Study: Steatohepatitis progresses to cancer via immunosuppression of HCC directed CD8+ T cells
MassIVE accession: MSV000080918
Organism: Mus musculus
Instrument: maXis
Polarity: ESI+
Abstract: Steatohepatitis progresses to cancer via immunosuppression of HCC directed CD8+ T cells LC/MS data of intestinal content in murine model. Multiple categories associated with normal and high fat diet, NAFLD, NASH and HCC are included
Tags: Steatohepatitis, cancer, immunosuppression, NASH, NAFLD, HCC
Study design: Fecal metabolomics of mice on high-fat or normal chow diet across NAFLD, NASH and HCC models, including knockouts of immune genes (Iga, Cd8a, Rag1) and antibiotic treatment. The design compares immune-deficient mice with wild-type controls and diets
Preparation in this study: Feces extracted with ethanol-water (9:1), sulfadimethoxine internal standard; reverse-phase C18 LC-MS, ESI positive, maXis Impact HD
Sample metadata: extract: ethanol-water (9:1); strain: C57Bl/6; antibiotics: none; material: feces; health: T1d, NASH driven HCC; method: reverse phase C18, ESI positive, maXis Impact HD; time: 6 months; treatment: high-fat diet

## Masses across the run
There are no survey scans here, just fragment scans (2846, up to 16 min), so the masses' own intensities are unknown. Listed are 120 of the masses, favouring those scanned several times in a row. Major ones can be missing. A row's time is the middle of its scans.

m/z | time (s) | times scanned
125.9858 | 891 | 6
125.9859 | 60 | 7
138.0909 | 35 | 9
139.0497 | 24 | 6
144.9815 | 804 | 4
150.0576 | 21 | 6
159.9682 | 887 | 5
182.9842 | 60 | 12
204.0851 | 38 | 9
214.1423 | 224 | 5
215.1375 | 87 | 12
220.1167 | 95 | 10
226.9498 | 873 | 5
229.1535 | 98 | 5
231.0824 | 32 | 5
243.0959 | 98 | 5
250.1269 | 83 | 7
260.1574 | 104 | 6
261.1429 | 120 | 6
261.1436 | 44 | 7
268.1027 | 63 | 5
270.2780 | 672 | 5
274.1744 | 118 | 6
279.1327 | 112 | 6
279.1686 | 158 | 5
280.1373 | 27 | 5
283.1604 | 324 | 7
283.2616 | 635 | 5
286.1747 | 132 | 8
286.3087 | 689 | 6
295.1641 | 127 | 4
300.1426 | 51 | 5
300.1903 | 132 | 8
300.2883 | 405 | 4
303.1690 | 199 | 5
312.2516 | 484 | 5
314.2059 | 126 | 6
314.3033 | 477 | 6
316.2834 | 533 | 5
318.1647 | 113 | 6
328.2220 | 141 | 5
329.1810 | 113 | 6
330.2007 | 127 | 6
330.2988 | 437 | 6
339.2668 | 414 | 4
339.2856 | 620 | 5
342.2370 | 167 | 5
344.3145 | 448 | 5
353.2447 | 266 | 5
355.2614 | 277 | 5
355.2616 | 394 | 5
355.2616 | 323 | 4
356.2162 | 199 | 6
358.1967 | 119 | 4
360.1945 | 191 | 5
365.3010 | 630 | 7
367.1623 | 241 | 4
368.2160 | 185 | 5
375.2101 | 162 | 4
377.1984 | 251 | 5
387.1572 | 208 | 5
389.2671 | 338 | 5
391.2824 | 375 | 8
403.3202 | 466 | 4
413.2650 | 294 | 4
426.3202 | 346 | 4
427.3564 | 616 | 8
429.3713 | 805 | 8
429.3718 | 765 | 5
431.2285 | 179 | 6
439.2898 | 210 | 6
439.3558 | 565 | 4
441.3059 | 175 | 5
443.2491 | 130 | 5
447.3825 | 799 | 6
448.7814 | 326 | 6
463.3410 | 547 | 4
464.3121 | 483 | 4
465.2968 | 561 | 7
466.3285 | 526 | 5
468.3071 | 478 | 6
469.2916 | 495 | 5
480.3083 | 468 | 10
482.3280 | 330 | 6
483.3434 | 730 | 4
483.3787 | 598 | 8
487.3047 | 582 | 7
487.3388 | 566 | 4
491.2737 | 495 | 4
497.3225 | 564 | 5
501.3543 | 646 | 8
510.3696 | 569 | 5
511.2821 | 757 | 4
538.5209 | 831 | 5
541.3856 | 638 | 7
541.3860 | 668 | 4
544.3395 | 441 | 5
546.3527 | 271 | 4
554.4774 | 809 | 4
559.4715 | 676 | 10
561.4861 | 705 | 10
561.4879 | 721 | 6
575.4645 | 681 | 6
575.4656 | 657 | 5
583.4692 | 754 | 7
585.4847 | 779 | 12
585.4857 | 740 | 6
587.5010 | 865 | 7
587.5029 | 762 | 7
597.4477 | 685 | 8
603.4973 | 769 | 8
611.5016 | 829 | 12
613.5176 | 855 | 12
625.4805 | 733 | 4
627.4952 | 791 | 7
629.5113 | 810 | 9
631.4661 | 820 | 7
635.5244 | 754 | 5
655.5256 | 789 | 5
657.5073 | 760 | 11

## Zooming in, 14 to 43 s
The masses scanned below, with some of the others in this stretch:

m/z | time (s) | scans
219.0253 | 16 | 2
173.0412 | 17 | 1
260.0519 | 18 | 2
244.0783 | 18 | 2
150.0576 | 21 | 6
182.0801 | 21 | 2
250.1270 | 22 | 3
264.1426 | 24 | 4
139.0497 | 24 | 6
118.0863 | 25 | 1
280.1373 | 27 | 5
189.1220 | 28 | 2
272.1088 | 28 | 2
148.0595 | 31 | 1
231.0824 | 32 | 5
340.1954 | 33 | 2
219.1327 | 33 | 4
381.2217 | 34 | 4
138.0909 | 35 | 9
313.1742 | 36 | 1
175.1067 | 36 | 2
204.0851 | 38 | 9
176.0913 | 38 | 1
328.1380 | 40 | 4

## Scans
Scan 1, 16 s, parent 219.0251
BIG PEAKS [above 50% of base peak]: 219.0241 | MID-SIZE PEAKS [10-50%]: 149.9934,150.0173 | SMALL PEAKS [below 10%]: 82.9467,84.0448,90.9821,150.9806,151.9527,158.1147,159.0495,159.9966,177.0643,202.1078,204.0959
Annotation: Reads as inorganic or metal-containing ion. This scan alone may not settle the call. Estimated probability 0.78.

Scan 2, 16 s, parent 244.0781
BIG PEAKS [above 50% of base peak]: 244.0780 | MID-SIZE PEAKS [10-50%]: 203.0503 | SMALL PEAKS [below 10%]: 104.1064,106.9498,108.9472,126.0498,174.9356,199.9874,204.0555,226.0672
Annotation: Ion formula C8H15NNaO6+; adduct and structure open. This scan alone may not settle the call.

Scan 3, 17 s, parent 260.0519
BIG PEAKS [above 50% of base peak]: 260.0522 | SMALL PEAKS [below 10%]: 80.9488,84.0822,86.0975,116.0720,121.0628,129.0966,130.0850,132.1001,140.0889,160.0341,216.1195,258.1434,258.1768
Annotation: Tentative composition C6H15NO8P+. This scan alone may not settle the call.

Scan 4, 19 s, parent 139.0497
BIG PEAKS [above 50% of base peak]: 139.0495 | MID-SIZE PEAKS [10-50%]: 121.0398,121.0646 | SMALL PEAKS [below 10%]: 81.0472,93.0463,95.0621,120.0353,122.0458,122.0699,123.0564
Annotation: [M+H]+ of C6H6N2O2; best candidate, uncertain: Urocanic acid, O=C(O)C=Cc1cnc[nH]1. Estimated probability 0.63.
Fragment ions: m/z 139.0495 C6H7N2O2+ (precursor) | m/z 121.0398 C6H5N2O+ loss of H2O
Structure candidates for C6H6N2O2 [M+H]+, most likely first: Urocanic acid, O=C(O)C=Cc1cnc[nH]1 0.63 | other 0.37

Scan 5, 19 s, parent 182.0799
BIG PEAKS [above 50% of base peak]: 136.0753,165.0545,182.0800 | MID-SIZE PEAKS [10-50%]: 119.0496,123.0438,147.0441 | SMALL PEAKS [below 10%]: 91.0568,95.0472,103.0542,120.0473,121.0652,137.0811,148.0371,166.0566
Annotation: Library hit: Tyrosine; C9H11NO3; [M+H]+; NC(Cc1ccc(O)cc1)C(=O)O. (Carboxylic acids and derivatives).
Fragment ions: m/z 182.0800 C9H12NO3+ (precursor) | m/z 165.0545 C9H9O3+ loss of NH3 | m/z 147.0441 C9H7O2+ loss of H2O + NH3 | m/z 136.0753 C8H10NO+ loss of CH2O2 | m/z 123.0438 C7H7O2+ loss of C2H5NO | m/z 121.0652 C8H9O+ loss of CH3NO2 | m/z 119.0496 C8H7O+ loss of CH5NO2

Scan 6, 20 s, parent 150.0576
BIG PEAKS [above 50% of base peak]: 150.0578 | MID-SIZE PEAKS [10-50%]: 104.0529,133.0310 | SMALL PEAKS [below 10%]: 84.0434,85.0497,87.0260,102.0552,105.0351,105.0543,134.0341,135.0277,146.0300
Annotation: Ion formula C5H12NO2S+; adduct and structure open. Estimated probability 1.00. Class: Carboxylic acids and derivatives.
Fragment ions: m/z 150.0578 C5H12NO2S+ (precursor) | m/z 133.0310 C5H9O2S+ loss of NH3 | m/z 104.0529 C4H10NS+ loss of CH2O2 | m/z 102.0552 C4H8NO2+ loss of CH4S

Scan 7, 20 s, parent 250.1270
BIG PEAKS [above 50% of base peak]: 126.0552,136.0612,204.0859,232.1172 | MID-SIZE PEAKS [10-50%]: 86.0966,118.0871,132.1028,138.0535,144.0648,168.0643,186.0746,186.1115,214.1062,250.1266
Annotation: Likely formula C10H19NO6 ([M+H]+, ion C10H20NO6+). Estimated probability 0.87. Class: Organooxygen compounds.
Fragment ions: m/z 250.1266 C10H20NO6+ (precursor) | m/z 232.1172 C10H18NO5+ loss of H2O | m/z 214.1062 C10H16NO4+ loss of 2 H2O | m/z 204.0859 C8H14NO5+ loss of C2H6O | m/z 186.1115 C9H16NO3+ loss of CH2O2 + H2O | m/z 186.0746 C8H12NO4+ | m/z 168.0643 C8H10NO3+ | m/z 144.0648 C6H10NO3+ | m/z 138.0535 C7H8NO2+ | m/z 126.0552 C6H8NO2+ | m/z 86.0966 C5H12N+
Structure candidates for C10H19NO6 [M+H]+, most likely first: CCOC1OC(CO)C(O)C(O)C1NC(C)=O 0.49 | CCOC1C(O)C(CO)OC(O)C1NC(C)=O (in silico) 0.03 | other 0.48

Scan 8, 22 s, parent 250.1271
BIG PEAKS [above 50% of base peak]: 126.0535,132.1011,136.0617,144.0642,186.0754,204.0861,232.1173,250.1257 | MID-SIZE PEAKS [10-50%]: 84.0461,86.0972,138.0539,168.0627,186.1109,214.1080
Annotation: Mass differences fit H2O to 232.1173, C2H6O to 204.0861, CH2O2 + H2O to 186.1109. Fragments with one fitting formula: 86.0972 C5H12N+.

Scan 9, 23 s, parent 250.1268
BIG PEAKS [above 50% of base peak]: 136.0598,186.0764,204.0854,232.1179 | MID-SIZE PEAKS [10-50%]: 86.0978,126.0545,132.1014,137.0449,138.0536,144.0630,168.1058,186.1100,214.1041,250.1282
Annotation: Likely formula C10H19NO6 ([M+H]+, ion C10H20NO6+). Estimated probability 0.85. Class: Organooxygen compounds.
Fragment ions: m/z 250.1282 C10H20NO6+ (precursor) | m/z 232.1179 C10H18NO5+ loss of H2O | m/z 204.0854 C8H14NO5+ loss of C2H6O | m/z 186.0764 C8H12NO4+ | m/z 138.0536 C7H8NO2+ | m/z 137.0449 C4H9O5+ | m/z 136.0598 C4H10NO4+ | m/z 132.1014 C6H14NO2+ | m/z 126.0545 C6H8NO2+
Structure candidates for C10H19NO6 [M+H]+, most likely first: CCOC1OC(CO)C(O)C(O)C1NC(C)=O 0.49 | CCOC1C(O)C(CO)OC(O)C1NC(C)=O (in silico) 0.03 | other 0.48

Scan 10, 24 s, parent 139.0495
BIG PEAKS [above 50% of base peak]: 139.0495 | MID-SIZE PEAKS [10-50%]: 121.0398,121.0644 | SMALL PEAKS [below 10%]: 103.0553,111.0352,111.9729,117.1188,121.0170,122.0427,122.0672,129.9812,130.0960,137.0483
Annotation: Ion formula C6H7N2O2+; adduct and structure open.

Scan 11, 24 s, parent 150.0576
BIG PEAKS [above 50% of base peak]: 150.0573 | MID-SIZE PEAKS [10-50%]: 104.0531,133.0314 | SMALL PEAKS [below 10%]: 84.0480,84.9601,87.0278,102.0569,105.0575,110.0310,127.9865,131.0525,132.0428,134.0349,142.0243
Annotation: [M+H]+ of C5H11NO2S, probably Methionine, CSCCC(N)C(=O)O. Estimated probability 0.81. Class: Carboxylic acids and derivatives. This scan alone may not settle the call.
Fragment ions: m/z 150.0573 C5H12NO2S+ (precursor) | m/z 133.0314 C5H9O2S+ loss of NH3 | m/z 104.0531 C4H10NS+ loss of CH2O2
Structure candidates for C5H11NO2S [M+H]+, most likely first: Methionine, CSCCC(N)C(=O)O 0.81 | other 0.19

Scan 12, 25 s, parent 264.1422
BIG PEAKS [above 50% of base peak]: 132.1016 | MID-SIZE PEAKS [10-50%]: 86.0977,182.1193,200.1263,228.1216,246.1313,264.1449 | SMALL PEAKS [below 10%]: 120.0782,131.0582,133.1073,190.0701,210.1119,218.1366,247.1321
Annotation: Likely formula C11H21NO6 ([M+H]+, ion C11H22NO6+). Estimated probability 0.96. Class: Carboxylic acids and derivatives.
Fragment ions: m/z 264.1449 C11H22NO6+ (precursor) | m/z 246.1313 C11H20NO5+ loss of H2O | m/z 228.1216 C11H18NO4+ loss of 2 H2O | m/z 218.1366 C10H20NO4+ loss of CH2O2 | m/z 200.1263 C10H18NO3+ loss of CH2O2 + H2O | m/z 132.1016 C6H14NO2+
Structure candidates for C11H21NO6 [M+H]+, most likely first: CC(C)CC(NCC(=O)C(O)C(O)CO)C(=O)O 0.08 | CC(C)CC(NC1OC(CO)C(O)C1O)C(=O)O (in silico) 0.03 | CC(C)CC(NC(=O)CC(O)C(O)CO)C(=O)O (in silico) 0.03 | other 0.86

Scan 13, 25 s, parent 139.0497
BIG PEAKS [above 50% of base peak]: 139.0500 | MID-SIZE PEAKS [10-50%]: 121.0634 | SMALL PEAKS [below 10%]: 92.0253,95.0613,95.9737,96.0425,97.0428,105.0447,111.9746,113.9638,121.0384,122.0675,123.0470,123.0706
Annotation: Ion formula C6H7N2O2+; adduct and structure open.

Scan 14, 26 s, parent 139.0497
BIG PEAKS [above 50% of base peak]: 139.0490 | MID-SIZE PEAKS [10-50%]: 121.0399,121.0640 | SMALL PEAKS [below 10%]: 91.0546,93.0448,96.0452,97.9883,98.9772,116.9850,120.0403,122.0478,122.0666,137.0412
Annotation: Ion formula C6H7N2O2+; adduct and structure open.

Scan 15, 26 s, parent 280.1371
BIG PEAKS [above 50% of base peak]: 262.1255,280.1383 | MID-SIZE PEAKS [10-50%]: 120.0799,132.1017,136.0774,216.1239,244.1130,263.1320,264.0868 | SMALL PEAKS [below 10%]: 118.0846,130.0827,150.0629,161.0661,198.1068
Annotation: Tentative composition C11H22NO7+. This scan alone may not settle the call.

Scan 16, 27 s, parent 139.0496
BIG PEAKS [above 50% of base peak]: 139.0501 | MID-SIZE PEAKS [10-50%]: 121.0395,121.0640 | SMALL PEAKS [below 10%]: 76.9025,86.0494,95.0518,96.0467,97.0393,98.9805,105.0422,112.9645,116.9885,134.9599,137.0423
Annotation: Ion formula C6H7N2O2+; adduct and structure open.

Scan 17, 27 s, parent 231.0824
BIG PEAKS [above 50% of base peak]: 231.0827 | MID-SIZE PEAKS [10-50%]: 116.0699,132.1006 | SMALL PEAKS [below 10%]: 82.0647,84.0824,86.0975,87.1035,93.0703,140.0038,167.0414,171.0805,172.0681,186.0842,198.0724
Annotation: Fragments with one fitting formula: 93.0703 C7H9+.

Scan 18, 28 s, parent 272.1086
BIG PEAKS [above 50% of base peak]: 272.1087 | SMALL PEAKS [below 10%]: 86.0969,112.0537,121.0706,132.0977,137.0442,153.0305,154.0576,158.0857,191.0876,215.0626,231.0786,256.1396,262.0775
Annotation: Ion formula C10H19NNaO6+; adduct and structure open. This ion alone may not settle the call.

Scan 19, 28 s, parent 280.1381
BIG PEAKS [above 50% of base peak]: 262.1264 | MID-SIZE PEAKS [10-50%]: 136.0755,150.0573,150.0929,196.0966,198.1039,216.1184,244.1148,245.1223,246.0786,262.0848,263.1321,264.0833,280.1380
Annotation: Ion formula C11H22NO7+; adduct and structure open. This scan alone may not settle the call.

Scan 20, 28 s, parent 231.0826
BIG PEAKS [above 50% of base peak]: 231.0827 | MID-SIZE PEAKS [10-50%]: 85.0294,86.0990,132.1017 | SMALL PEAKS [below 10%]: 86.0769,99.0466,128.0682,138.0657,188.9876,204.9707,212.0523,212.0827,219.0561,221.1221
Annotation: Tentative composition C8H16NaO6+. This ion alone may not settle the call.

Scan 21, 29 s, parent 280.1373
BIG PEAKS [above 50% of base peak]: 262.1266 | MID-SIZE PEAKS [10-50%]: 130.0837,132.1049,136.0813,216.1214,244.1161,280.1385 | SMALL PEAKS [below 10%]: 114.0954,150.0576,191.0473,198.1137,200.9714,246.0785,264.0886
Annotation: Ion formula C11H22NO7+; adduct and structure open. This scan alone may not settle the call. Estimated probability 0.91.
Fragment ions: m/z 280.1385 C11H22NO7+ (precursor) | m/z 262.1266 C11H20NO6+ loss of H2O | m/z 244.1161 C11H18NO5+ loss of 2 H2O | m/z 216.1214 C10H18NO4+ loss of CH2O2 + H2O
Structure candidates for C11H21NO7 [M+H]+, most likely first: CC(C)C(NCC(=O)C(O)C(O)C(O)CO)C(=O)O 0.28 | N-(1-Deoxy-1-fructosyl)valine, CC(C)C(NCC1(O)OC(CO)C(O)C1O)C(=O)O 0.12 | N-(1-deoxy-fructopyranos-1-yl)-valine betaine, CC(C)C(NCC1(O)OCC(O)C(O)C1O)C(=O)O 0.08 | Fructosyl valine, CC(C)C(NC1(CO)OC(CO)C(O)C1O)C(=O)O 0.03 | other 0.49

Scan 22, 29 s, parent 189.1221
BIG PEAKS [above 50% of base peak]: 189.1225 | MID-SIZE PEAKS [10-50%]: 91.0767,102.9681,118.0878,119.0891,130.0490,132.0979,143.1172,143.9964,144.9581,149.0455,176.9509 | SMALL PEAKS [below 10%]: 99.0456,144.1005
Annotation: Likely formula C8H16N2O3 ([M+H]+, ion C8H17N2O3+).

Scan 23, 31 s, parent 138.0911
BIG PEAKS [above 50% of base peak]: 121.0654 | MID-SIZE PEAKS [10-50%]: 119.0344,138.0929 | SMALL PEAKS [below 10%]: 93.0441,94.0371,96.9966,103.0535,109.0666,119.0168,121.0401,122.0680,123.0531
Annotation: Ion formula C8H12NO+; adduct and structure open. Estimated probability 0.99.
Fragment ions: m/z 121.0654 C8H9O+ loss of NH3

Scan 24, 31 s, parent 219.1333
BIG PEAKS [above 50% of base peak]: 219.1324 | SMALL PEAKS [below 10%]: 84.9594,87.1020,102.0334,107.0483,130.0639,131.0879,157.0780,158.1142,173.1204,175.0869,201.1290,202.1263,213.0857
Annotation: Ion formula C9H19N2O4+; adduct and structure open. This scan alone may not settle the call.

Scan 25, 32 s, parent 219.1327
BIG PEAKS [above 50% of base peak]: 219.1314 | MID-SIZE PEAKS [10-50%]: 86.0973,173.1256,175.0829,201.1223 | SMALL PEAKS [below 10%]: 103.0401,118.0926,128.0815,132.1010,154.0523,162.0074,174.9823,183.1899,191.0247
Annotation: Mass differences fit H2O to 201.1223.

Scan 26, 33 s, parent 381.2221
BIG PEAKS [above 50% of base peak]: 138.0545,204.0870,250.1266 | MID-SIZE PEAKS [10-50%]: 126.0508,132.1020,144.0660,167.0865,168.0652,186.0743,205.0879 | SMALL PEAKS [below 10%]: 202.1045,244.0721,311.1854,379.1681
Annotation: Fragments with one fitting formula: 144.0660 C6H10NO3+, 132.1020 C6H14NO2+.

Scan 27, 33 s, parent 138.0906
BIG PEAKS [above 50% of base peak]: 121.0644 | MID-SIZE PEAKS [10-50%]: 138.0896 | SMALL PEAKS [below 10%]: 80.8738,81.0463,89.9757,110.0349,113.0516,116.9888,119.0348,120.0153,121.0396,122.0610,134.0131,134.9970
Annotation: Ion formula C8H12NO+; adduct and structure open. This scan alone may not settle the call. Estimated probability 0.97.
Fragment ions: m/z 138.0896 C8H12NO+ (precursor) | m/z 121.0644 C8H9O+ loss of NH3

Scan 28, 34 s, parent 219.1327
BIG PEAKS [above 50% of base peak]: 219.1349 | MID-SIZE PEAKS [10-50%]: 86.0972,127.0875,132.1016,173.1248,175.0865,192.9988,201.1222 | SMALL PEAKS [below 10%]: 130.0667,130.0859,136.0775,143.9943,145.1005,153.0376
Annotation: Ion formula C9H19N2O4+; adduct and structure open.

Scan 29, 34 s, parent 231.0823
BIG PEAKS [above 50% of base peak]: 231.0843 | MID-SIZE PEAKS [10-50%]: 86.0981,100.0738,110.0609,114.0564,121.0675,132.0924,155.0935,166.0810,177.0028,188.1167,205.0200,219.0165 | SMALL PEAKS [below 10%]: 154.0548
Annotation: Not annotated.

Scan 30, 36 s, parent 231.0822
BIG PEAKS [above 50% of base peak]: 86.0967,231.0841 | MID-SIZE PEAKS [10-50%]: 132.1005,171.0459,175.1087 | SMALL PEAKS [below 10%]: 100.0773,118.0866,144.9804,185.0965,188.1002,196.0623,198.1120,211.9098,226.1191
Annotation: Not annotated.

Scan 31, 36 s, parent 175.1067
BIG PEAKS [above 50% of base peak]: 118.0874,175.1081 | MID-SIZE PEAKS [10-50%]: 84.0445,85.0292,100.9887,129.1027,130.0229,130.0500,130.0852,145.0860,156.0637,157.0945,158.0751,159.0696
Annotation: Likely formula C7H14N2O3 ([M+H]+, ion C7H15N2O3+).

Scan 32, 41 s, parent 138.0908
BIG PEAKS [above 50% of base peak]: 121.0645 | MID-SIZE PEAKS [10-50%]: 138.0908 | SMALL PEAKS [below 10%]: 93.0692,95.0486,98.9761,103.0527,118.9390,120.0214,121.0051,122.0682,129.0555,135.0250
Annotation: Ion formula C8H12NO+; adduct and structure open. This scan alone may not settle the call. Estimated probability 0.98.
Fragment ions: m/z 138.0908 C8H12NO+ (precursor) | m/z 121.0645 C8H9O+ loss of NH3

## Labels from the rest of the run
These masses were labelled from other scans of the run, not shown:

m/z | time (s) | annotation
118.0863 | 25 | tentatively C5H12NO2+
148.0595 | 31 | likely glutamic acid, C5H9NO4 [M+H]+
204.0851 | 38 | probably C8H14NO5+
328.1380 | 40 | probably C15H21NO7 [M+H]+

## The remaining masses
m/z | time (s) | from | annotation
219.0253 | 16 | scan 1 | probably an inorganic or metal-containing ion
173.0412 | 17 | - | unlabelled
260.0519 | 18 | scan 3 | tentatively C6H15NO8P+
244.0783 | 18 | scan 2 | probably C8H15NNaO6+
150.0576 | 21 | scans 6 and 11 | likely Methionine, C5H11NO2S [M+H]+
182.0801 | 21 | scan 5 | putatively Tyrosine, C9H11NO3 [M+H]+
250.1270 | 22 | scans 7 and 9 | probably C10H19NO6 [M+H]+
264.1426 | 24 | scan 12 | probably C11H21NO6 [M+H]+
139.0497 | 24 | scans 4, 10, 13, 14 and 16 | tentatively Urocanic acid, C6H6N2O2 [M+H]+
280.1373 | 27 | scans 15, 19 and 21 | tentatively C11H22NO7+
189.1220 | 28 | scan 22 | probably C8H16N2O3 [M+H]+
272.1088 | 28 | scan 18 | probably C10H19NNaO6+
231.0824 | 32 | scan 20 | tentatively C8H16NaO6+
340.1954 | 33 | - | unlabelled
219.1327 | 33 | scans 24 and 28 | probably C9H19N2O4+
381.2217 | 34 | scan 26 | unlabelled
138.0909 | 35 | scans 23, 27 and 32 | C8H12NO+
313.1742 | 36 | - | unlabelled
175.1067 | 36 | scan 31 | probably C7H14N2O3 [M+H]+
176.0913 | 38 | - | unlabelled